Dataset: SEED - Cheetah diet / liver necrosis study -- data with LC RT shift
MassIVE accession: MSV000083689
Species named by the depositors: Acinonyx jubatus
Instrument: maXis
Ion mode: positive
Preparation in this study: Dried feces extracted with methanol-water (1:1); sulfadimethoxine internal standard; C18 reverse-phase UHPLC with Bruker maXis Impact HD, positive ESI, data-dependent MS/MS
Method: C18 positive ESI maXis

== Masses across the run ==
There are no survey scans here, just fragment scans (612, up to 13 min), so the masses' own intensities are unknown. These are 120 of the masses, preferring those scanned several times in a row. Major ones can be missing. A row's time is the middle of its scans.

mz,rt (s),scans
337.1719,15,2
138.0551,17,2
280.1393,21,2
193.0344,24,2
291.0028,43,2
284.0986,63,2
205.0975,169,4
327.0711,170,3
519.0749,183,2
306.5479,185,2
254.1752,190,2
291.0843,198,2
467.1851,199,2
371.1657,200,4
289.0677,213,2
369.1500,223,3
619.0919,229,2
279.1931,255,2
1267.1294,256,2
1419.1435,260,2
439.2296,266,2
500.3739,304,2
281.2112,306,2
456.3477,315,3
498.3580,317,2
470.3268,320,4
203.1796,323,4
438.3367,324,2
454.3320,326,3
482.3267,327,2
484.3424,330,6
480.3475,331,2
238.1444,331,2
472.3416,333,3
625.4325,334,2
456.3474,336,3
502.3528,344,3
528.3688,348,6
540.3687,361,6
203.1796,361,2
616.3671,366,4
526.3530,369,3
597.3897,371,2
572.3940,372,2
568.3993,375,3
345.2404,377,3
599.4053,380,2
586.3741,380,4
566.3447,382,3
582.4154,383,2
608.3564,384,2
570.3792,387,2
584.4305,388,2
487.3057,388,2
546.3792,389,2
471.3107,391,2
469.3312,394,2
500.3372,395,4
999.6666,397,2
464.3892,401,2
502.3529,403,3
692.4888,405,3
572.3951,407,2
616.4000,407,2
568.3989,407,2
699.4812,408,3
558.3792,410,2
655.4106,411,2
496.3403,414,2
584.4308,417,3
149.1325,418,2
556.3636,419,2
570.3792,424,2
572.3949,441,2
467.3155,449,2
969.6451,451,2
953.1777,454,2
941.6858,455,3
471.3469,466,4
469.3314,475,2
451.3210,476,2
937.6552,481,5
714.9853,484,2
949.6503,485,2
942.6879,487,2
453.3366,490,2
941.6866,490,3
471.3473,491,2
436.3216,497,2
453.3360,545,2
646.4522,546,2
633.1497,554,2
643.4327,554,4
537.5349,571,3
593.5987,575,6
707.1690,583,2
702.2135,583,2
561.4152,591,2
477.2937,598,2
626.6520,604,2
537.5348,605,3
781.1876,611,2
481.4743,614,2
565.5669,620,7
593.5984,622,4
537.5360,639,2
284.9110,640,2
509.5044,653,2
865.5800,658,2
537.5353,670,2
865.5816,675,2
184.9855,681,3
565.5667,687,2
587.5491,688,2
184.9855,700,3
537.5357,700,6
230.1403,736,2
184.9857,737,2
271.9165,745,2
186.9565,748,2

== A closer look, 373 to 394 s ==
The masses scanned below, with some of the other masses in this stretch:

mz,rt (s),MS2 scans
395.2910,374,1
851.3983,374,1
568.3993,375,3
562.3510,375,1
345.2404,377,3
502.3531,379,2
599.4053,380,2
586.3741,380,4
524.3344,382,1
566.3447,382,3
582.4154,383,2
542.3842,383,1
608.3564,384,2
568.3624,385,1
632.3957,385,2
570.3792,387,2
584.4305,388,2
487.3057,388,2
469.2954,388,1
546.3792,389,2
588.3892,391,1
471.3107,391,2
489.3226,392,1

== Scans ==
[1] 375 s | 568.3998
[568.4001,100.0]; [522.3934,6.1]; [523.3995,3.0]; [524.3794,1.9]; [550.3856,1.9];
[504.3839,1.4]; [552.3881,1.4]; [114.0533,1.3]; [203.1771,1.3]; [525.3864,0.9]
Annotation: Neutral losses: CH2O2 to 522.3934, CH2O2 + H2O to 504.3839.

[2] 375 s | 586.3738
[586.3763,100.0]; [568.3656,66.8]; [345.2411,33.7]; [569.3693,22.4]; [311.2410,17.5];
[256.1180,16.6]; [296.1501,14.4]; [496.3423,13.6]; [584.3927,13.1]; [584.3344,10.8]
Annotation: Neutral losses: H2O to 568.3656.

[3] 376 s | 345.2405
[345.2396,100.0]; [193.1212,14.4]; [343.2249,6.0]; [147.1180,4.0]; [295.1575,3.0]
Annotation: Ion formula probably C20H34NaO3+. This scan alone may not settle the call.

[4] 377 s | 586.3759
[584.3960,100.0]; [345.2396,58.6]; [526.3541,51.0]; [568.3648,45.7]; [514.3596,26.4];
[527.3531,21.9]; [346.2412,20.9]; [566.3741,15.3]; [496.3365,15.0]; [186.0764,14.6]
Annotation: Neutral losses: H2O to 568.3648, C2H4O2 to 526.3541.

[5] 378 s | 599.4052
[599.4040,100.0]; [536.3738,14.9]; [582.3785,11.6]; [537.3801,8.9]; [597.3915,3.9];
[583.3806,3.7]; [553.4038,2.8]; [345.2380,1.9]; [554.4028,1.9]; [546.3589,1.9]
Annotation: The ion is C35H55N2O6+.
Peaks: 345.2380 C17H33N2O5+; 536.3738 C34H50NO4+ loss of CH5NO2; 537.3801 C34H51NO4+•; 546.3589 C35H48NO4+ loss of 2 H2O + NH3; 582.3785 C35H52NO6+ loss of NH3; 599.4040 C35H55N2O6+ (precursor)

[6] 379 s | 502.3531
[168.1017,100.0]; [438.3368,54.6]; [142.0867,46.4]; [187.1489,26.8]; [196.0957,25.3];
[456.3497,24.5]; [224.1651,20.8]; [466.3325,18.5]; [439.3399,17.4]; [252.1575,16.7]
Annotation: C30H48NO5+; most likely C30H47NO5 as [M+H]+. No structure assigned.
Peaks: 142.0867 C7H12NO2+; 168.1017 C9H14NO2+; 187.1489 C14H19+; 224.1651 C13H22NO2+; 438.3368 C29H44NO2+ loss of CH2O2 + H2O; 456.3497 C29H46NO3+ loss of CH2O2; 466.3325 C30H44NO3+ loss of 2 H2O

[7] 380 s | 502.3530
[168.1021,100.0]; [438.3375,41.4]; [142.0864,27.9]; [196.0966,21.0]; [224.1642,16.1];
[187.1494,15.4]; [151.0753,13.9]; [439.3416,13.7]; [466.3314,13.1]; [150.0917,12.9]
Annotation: C30H48NO5+; most likely C30H47NO5 as [M+H]+. No structure assigned.
Peaks: 142.0864 C7H12NO2+; 150.0917 C9H12NO+; 151.0753 C9H11O2+; 168.1021 C9H14NO2+; 196.0966 C10H14NO3+; 224.1642 C13H22NO2+; 438.3375 C29H44NO2+ loss of CH2O2 + H2O; 466.3314 C30H44NO3+ loss of 2 H2O

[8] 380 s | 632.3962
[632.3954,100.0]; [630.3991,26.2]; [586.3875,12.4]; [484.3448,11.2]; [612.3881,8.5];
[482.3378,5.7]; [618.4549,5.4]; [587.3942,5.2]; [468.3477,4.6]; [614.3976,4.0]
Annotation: No annotation.

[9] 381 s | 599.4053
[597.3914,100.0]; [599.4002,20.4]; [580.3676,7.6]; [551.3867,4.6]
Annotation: Ion formula probably C35H55N2O6+. This scan alone may not settle the call.

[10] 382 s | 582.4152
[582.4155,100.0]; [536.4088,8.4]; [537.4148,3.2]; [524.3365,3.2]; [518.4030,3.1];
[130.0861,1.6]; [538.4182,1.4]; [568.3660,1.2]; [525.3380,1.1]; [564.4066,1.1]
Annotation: Ion formula probably C36H56NO5+.
Peaks: 130.0861 C6H12NO2+; 524.3365 C32H46NO5+ loss of C4H10; 536.4088 C35H54NO3+ loss of CH2O2; 564.4066 C36H54NO4+ loss of H2O; 582.4155 C36H56NO5+ (precursor)

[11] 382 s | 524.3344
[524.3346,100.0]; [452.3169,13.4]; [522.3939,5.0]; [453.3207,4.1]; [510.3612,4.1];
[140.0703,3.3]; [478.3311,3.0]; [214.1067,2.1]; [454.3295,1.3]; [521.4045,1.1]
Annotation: Elutes with scan 6, and together they fit one molecule, C30H47NO5, as [M+H]+ there and [M+Na]+ here. That would make the ion C30H47NNaO5+.
Peaks: 140.0703 C7H10NO2+; 214.1067 C10H16NO4+; 452.3169 C29H42NO3+; 454.3295 C27H45NNaO3+ loss of C3H2O2; 478.3311 C29H45NNaO3+ loss of CH2O2; 524.3346 C30H47NNaO5+ (precursor)

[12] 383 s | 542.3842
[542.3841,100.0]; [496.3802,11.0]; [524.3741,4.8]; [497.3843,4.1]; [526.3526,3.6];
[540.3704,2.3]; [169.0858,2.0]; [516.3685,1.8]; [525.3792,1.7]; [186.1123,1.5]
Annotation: Ion formula probably C33H52NO5+.
Peaks: 169.0858 C9H13O3+; 186.1123 C9H16NO3+; 496.3802 C32H50NO3+ loss of CH2O2; 516.3685 C31H50NO5+ loss of C2H2; 524.3741 C33H50NO4+ loss of H2O; 526.3526 C32H48NO5+ loss of CH4; 542.3841 C33H52NO5+ (precursor)

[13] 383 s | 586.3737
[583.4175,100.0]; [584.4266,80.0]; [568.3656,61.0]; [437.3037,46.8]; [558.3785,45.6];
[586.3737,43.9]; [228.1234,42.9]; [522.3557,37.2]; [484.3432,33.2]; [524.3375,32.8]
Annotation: Ion formula probably C34H52NO7+.
Peaks: 228.1234 C11H18NO4+; 437.3037 C29H41O3+; 484.3432 C30H46NO4+; 522.3557 C30H50O7+•; 524.3375 C32H46NO5+ loss of C2H6O2; 558.3785 C33H52NO6+ loss of CO; 568.3656 C34H50NO6+ loss of H2O; 586.3737 C34H52NO7+ (precursor)

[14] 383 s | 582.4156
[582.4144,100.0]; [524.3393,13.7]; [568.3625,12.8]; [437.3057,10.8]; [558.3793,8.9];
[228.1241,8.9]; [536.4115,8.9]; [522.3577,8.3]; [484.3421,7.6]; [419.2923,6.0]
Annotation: Neutral losses: CH2O2 to 536.4115.

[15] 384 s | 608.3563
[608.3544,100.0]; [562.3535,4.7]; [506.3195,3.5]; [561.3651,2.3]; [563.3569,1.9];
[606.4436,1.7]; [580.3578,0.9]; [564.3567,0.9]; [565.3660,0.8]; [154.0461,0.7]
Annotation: Ion formula probably C34H51NNaO7+. Another ion of the same compound would help confirm this.
Peaks: 562.3535 C33H49NNaO5+ loss of CH2O2; 608.3544 C34H51NNaO7+ (precursor)

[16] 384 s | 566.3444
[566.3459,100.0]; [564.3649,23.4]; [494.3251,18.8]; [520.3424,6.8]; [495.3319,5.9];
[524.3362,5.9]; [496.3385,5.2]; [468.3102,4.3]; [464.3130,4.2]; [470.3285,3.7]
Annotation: Neutral losses: C2H2O to 524.3362.

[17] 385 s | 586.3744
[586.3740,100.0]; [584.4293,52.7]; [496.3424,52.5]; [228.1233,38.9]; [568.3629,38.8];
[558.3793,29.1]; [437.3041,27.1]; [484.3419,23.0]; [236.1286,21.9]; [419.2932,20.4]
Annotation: Ion formula probably C34H52NO7+.
Peaks: 228.1233 C11H18NO4+; 236.1286 C13H18NO3+; 419.2932 C29H39O2+; 437.3041 C29H41O3+; 484.3419 C30H46NO4+; 496.3424 C31H46NO4+ loss of C3H6O3; 558.3793 C33H52NO6+ loss of CO; 568.3629 C34H50NO6+ loss of H2O; 586.3740 C34H52NO7+ (precursor)

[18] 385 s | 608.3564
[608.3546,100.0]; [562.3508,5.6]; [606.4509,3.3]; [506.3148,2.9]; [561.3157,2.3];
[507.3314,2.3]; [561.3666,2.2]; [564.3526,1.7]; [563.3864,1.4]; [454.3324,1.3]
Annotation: Ion formula probably C34H51NNaO7+. Another ion of the same compound would help confirm this.

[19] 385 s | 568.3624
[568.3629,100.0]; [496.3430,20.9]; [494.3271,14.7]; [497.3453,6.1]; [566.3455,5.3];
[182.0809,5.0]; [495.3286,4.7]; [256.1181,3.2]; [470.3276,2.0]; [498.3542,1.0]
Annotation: Ion formula probably C32H51NNaO6+. Another ion of the same compound would help confirm this.
Peaks: 182.0809 C9H12NO3+; 256.1181 C12H18NO5+; 470.3276 C29H44NO4+ loss of C3H7NaO2; 496.3430 C31H46NO4+; 498.3542 C29H49NNaO4+ loss of C3H2O2; 568.3629 C32H51NNaO6+ (precursor)

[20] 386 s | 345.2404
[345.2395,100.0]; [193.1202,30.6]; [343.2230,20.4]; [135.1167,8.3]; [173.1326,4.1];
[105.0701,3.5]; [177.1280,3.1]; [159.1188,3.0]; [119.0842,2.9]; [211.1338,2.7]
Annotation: C20H34NaO3+; most likely C20H34O3 as [M+Na]+. No structure assigned.
Ranked candidates for C20H34O3 [M+Na]+: CC1(C)C2CCC1(C)C(O)(OC1(O)CC3CCC1(C)C3(C)C)C2: 6%; 3,7-dimethyloct-6-enoyl 3,7-dimethyloct-6-enoate, CC(C)=CCCC(C)CC(=O)OC(=O)CC(C)CCC=C(C)C: 6%; dec-9-enoyl dec-9-enoate, C=CCCCCCCCC(=O)OC(=O)CCCCCCCC=C: 5%; 4-cyclohexylbutanoyl 4-cyclohexylbutanoate, O=C(CCCC1CCCCC1)OC(=O)CCCC1CCCCC1: 5%; none of these: 78%
Peaks: 105.0701 C8H9+; 135.1167 C10H15+; 173.1326 C13H17+; 177.1280 C12H17O+; 193.1202 C10H18NaO2+; 211.1338 C12H19O3+; 345.2395 C20H34NaO3+ (precursor)

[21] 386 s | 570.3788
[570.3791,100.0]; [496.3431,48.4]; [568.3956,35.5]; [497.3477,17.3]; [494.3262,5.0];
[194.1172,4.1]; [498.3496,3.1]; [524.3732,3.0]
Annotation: Ion formula probably C34H52NO6+.
Peaks: 194.1172 C11H16NO2+; 494.3262 C31H44NO4+ loss of C3H8O2; 496.3431 C31H46NO4+ loss of C3H6O2; 524.3732 C33H50NO4+ loss of CH2O2; 570.3791 C34H52NO6+ (precursor)

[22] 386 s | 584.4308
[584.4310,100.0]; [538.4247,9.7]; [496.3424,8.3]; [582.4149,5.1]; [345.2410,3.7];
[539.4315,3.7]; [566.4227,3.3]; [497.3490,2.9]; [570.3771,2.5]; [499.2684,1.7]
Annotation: Ion formula probably C36H58NO5+.
Peaks: 496.3424 C31H46NO4+ loss of C5H12O; 497.3490 C31H47NO4+•; 538.4247 C35H56NO3+ loss of CH2O2; 539.4315 C35H57NO3+•; 566.4227 C36H56NO4+ loss of H2O; 584.4310 C36H58NO5+ (precursor)

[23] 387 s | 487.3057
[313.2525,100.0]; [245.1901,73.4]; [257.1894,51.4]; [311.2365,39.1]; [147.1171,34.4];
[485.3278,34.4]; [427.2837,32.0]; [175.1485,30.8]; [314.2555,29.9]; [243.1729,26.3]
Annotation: The ion is C29H43O6+.
Peaks: 147.1171 C11H15+; 175.1485 C13H19+; 245.1901 C17H25O+; 257.1894 C18H25O+; 311.2365 C22H31O+; 313.2525 C22H33O+; 427.2837 C27H39O4+ loss of C2H4O2

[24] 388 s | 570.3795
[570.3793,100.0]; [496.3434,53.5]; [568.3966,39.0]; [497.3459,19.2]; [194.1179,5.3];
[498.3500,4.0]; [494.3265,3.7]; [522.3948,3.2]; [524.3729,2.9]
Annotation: Ion formula probably C34H52NO6+.

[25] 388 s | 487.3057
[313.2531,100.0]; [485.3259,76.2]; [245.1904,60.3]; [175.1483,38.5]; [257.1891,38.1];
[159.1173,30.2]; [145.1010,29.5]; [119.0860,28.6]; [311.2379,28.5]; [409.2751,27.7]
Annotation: The ion is C29H43O6+.
Peaks: 119.0860 C9H11+; 145.1010 C11H13+; 159.1173 C12H15+; 175.1483 C13H19+; 245.1904 C17H25O+; 257.1891 C18H25O+; 311.2379 C22H31O+; 313.2531 C22H33O+; 409.2751 C27H37O3+ loss of C2H6O3

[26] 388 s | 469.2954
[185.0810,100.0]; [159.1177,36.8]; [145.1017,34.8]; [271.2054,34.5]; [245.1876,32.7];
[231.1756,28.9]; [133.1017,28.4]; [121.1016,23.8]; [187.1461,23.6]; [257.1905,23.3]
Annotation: Ion formula probably C29H41O5+.
Peaks: 121.1016 C9H13+; 133.1017 C10H13+; 145.1017 C11H13+; 159.1177 C12H15+; 185.0810 C9H13O4+; 231.1756 C16H23O+; 257.1905 C18H25O+; 271.2054 C19H27O+

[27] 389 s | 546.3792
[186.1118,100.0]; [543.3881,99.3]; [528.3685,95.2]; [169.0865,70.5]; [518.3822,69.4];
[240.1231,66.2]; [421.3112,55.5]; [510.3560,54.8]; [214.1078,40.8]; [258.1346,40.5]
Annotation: Ion formula probably C32H52NO6+.
Peaks: 169.0865 C9H13O3+; 186.1118 C9H16NO3+; 214.1078 C10H16NO4+; 240.1231 C12H18NO4+; 258.1346 C12H20NO5+; 421.3112 C29H41O2+; 510.3560 C32H48NO4+ loss of 2 H2O; 518.3822 C31H52NO5+ loss of CO; 528.3685 C32H50NO5+ loss of H2O

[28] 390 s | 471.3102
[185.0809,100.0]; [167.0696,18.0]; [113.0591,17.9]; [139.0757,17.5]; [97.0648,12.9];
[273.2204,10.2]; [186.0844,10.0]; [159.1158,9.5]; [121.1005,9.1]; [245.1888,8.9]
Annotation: The ion is C29H43O5+.
Peaks: 97.0648 C6H9O+; 113.0591 C6H9O2+; 121.1005 C9H13+; 139.0757 C8H11O2+; 167.0696 C9H11O3+; 185.0809 C9H13O4+; 273.2204 C19H29O+

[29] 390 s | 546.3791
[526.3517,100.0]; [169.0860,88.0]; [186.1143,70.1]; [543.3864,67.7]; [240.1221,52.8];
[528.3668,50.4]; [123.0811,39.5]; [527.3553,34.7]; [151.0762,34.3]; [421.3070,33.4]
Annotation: Ion formula probably C32H52NO6+.

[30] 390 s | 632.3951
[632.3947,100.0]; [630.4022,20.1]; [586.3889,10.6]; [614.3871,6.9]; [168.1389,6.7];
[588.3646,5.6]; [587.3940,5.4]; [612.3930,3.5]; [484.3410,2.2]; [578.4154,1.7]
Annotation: Neutral losses: H2O to 614.3871, CH2O2 to 586.3889. Small ions: 168.1389 C10H18NO+.

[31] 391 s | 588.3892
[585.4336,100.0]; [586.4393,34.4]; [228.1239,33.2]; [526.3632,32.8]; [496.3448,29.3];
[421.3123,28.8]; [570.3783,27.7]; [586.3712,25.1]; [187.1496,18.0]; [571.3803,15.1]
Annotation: Ion formula probably C34H54NO7+.

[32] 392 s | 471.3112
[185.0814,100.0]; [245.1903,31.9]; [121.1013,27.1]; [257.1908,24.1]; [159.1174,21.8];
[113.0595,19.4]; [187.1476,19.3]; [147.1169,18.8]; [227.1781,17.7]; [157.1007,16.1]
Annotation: The ion is C29H43O5+.
Peaks: 113.0595 C6H9O2+; 121.1013 C9H13+; 147.1169 C11H15+; 157.1007 C12H13+; 159.1174 C12H15+; 185.0814 C9H13O4+; 187.1476 C14H19+; 245.1903 C17H25O+; 257.1908 C18H25O+

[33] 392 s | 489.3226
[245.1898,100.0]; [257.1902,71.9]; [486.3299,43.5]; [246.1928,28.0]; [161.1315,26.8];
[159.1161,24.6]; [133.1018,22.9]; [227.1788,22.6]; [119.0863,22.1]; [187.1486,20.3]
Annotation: Small ions: 133.1018 C10H13+, 119.0863 C9H11+.

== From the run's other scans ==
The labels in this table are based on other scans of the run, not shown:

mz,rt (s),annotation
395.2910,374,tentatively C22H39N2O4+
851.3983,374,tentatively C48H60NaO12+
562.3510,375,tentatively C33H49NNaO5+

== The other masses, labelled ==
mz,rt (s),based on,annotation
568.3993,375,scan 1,unassigned
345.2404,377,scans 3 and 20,probably C20H34O3 [M+Na]+
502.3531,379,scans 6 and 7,probably C30H47NO5 [M+H]+
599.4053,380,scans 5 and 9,C35H55N2O6+
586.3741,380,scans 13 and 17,tentatively C34H52NO7+
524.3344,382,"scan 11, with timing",probably [M+Na]+ of the molecule that gives 502.3531 (C30H47NO5)
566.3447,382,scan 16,unassigned
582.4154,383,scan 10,tentatively C36H56NO5+
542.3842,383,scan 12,tentatively C33H52NO5+
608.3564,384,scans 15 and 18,tentatively C34H51NNaO7+
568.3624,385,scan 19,tentatively C32H51NNaO6+
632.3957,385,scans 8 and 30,unassigned
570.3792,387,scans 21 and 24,tentatively C34H52NO6+
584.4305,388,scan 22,tentatively C36H58NO5+
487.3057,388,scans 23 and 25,C29H43O6+
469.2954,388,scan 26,tentatively C29H41O5+
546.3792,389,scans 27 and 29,tentatively C32H52NO6+
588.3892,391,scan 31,tentatively C34H54NO7+
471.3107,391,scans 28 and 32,C29H43O5+
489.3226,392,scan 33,unassigned

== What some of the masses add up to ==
- At 379 s, 2 masses probably come from one molecule, C30H47NO5: 502.3531 [M+H]+ and 524.3344 [M+Na]+.